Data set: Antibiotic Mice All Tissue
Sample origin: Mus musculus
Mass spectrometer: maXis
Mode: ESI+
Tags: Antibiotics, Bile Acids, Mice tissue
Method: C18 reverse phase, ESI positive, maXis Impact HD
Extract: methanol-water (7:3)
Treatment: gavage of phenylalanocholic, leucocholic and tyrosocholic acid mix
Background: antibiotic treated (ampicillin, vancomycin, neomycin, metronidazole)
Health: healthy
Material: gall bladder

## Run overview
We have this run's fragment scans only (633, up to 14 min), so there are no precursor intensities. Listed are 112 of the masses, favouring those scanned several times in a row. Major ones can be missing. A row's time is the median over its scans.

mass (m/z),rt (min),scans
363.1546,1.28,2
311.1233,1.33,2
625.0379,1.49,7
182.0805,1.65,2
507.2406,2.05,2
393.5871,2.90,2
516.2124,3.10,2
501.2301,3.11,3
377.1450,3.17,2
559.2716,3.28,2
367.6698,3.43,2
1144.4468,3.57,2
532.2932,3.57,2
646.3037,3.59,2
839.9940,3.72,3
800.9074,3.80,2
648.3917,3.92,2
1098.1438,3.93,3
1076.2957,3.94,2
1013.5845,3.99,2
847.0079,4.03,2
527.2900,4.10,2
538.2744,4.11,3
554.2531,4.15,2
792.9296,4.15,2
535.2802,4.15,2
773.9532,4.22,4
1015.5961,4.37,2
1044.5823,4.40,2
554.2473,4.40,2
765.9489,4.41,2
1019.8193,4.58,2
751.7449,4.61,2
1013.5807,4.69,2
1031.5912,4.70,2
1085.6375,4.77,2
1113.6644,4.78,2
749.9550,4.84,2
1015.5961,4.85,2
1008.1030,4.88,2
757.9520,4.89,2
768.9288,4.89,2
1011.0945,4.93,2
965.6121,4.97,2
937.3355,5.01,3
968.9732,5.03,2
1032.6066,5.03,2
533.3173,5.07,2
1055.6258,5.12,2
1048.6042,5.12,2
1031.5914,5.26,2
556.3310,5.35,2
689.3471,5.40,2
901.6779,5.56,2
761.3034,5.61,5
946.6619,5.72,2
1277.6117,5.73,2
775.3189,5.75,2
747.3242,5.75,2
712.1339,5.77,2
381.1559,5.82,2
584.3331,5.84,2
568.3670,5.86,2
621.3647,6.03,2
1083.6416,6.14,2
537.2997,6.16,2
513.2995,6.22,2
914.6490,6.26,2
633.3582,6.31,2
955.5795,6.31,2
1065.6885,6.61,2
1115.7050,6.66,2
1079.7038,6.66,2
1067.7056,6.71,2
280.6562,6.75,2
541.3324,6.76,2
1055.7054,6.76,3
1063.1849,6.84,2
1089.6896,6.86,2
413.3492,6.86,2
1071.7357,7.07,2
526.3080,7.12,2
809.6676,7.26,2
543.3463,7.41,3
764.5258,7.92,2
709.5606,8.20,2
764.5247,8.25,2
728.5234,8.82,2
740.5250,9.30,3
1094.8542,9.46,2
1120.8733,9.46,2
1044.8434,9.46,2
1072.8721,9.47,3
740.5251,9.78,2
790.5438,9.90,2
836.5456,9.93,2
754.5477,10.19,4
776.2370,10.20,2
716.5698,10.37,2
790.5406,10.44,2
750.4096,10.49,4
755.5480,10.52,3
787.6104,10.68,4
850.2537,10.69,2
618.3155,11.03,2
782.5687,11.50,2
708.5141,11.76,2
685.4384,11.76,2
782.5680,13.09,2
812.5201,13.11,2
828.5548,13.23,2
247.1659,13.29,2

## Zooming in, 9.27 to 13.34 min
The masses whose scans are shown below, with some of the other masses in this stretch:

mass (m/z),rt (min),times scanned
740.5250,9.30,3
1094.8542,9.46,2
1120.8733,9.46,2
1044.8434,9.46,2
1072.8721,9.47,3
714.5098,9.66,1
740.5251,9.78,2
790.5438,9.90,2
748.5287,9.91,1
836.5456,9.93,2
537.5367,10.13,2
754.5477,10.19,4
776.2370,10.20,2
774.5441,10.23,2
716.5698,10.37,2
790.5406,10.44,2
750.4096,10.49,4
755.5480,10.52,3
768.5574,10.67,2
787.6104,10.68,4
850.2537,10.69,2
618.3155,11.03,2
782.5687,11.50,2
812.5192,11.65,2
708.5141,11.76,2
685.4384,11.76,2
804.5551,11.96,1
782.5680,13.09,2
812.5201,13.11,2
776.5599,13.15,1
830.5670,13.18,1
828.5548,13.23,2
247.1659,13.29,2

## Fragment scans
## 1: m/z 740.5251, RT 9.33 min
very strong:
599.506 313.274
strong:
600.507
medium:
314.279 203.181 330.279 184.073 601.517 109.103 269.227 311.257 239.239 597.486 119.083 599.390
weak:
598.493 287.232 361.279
The ion is C41H75NO8P+. Confidence 1.00.
Annotated peaks:
- 601.517: C39H69O4+
- 599.506: C39H67O4+
- 598.493: C35H69NO4P+
- 330.279: C22H36NO+
- 313.274: C19H37O3+
- 311.257: C19H35O3+
- 269.227: C20H29+
- 184.073: C5H15NO4P+

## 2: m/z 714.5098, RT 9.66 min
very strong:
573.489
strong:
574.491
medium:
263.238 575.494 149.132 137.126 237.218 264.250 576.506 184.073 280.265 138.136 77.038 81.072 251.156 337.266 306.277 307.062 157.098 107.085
Tentative composition C39H73NO8P+. A better scan would help confirm this. Confidence 0.84.
Annotated peaks:
- 573.489: C37H65O4+
- 306.277: C20H36NO+
- 280.265: C18H34NO+
- 263.238: C18H31O+
- 184.073: C5H15NO4P+
- 149.132: C11H17+
- 107.085: C8H11+
- 77.038: C6H5+

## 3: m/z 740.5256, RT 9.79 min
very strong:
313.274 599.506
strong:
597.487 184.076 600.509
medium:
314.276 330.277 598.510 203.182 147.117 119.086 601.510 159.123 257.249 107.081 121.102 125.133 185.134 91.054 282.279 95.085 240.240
The ion is C41H75NO8P+. Confidence 0.99. Likely class: Glycerophospholipids.
Annotated peaks:
- 599.506: C39H67O4+
- 330.277: C22H36NO+
- 313.274: C19H37O3+
- 282.279: C18H36NO+
- 257.249: C16H33O2+
- 184.076: C12H10NO+
- 147.117: C11H15+
- 125.133: C9H17+
- 121.102: C9H13+
- 119.086: C9H11+
- 95.085: C7H11+
- 91.054: C7H7+

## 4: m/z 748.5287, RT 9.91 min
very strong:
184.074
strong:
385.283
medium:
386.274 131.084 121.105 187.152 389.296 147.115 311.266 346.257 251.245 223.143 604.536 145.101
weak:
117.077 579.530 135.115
Tentative composition C43H75NO7P+. Confidence 0.73. Likely class: Glycerophospholipids.
Annotated peaks:
- 223.143: C10H24O3P+
- 145.101: C11H13+
- 135.115: C10H15+
- 131.084: C10H11+

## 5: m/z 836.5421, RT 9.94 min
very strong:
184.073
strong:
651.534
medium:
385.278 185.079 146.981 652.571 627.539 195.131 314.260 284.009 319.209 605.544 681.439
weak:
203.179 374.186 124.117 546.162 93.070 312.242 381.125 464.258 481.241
C46H79NO10P+; most likely C46H78NO10P as [M+H]+. No structure assigned. Confidence 0.99. Likely class: Glycerophospholipids.
Annotated peaks:
- 319.209: C16H31O6+
- 203.179: C15H23+
- 184.073: C5H15NO4P+
- 93.070: C7H9+

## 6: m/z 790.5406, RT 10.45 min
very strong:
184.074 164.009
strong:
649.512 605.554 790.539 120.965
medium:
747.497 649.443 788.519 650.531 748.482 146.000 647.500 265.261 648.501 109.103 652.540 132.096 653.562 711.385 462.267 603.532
Tentative composition C45H77NO8P+. Confidence 0.85. Likely class: Glycerophospholipids.
Annotated peaks:
- 790.539: C45H77NO8P+ (precursor)
- 747.497: C43H72O8P+ loss of C2H5N
- 603.532: C39H71O4+
- 146.000: C4H5NO3P+

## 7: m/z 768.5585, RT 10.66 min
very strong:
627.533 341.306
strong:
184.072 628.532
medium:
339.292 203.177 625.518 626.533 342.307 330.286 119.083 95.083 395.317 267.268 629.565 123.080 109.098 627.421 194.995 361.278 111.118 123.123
The ion is C43H79NO8P+. Confidence 0.98.
Annotated peaks:
- 628.532: C40H70NO4+
- 627.533: C41H71O4+
- 341.306: C21H41O3+
- 267.268: C18H35O+
- 203.177: C15H23+
- 184.072: C5H15NO4P+
- 123.080: C8H11O+

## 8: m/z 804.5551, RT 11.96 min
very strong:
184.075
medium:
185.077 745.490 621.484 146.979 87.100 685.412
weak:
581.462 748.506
C46H79NO8P+; most likely C46H78NO8P as [M+H]+. No structure assigned. Confidence 0.95. Likely class: Glycerophospholipids.
Annotated peaks:
- 184.075: C12H10NO+

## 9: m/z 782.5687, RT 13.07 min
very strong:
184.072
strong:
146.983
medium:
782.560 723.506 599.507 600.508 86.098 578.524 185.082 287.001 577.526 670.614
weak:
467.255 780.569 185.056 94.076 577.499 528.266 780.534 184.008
The ion is C42H82NNaO8P+. Confidence 0.97.
Annotated peaks:
- 782.560: C42H82NNaO8P+ (precursor)
- 599.507: C39H67O4+
- 528.266: C24H44NNaO8P+
- 467.255: C23H41NaO6P+
- 185.082: C9H13O4+

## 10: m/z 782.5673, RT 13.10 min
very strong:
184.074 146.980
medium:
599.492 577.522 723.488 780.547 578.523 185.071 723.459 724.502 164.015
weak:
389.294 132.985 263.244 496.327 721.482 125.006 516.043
The ion is C42H82NNaO8P+. Confidence 0.97.
Annotated peaks:
- 723.488: C39H73NaO8P+ loss of C3H9N
- 146.980: C2H5NaO4P+

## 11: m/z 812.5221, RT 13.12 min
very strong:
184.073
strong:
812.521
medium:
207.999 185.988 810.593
The ion is C45H76NNaO8P+. Confidence 0.93. Likely class: Glycerophospholipids. Another ion of the same compound would help confirm this.

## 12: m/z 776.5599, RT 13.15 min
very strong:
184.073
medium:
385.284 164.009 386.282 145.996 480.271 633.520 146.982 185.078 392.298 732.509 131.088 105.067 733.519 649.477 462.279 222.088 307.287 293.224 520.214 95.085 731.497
Tentative composition C45H79NO7P+. Confidence 0.76. Likely class: Glycerophospholipids.
Annotated peaks:
- 733.519: C43H74O7P+ loss of C2H5N
- 731.497: C43H72O7P+ loss of C2H7N
- 462.279: C26H41NO4P+
- 385.284: C22H42O3P+
- 222.088: C8H17NO4P+
- 184.073: C5H15NO4P+
- 164.009: C4H7NO4P+
- 95.085: C7H11+

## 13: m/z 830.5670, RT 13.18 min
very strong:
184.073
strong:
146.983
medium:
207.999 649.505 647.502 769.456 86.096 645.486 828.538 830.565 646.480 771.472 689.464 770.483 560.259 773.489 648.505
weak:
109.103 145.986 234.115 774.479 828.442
C48H81NO8P+; most likely C48H82NO9P as [M+H-H2O]+. No structure assigned. Confidence 0.76.
Annotated peaks:
- 830.565: C48H81NO8P+ (precursor)
- 207.999: C5H7NO6P+
- 184.073: C5H15NO4P+
- 146.983: C4H4O4P+
- 86.096: C5H12N+

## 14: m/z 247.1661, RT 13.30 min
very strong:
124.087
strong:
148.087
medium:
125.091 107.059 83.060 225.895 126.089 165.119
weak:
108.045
Tentative composition C12H19N6+. Confidence 0.74.
Annotated peaks:
- 148.087: C8H10N3+ loss of C4H9N3
- 124.087: C6H10N3+
- 83.060: C4H7N2+

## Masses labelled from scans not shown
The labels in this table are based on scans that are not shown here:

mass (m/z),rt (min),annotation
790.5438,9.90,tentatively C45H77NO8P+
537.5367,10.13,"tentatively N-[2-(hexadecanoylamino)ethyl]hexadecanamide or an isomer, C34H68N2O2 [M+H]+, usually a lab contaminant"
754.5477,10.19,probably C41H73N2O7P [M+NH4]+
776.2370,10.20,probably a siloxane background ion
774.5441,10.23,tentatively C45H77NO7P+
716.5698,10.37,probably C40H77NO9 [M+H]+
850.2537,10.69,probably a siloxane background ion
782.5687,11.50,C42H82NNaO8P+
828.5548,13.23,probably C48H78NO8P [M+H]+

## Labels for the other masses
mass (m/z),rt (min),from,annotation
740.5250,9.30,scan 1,C41H75NO8P+
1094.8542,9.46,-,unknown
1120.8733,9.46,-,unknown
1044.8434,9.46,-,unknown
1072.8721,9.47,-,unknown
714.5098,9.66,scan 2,tentatively C39H73NO8P+
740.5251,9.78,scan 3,C41H75NO8P+
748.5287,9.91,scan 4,tentatively C43H75NO7P+
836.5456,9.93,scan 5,probably C46H78NO10P [M+H]+
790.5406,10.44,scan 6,tentatively C45H77NO8P+
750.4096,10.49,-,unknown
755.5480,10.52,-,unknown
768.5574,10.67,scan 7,C43H79NO8P+
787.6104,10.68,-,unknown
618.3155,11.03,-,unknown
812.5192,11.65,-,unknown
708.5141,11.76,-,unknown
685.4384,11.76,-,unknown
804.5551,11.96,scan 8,probably C46H78NO8P [M+H]+
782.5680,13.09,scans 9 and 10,C42H82NNaO8P+
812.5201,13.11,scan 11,probably C45H76NNaO8P+
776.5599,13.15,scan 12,tentatively C45H79NO7P+
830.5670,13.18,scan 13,probably C48H82NO9P [M+H-H2O]+
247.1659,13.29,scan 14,tentatively C12H19N6+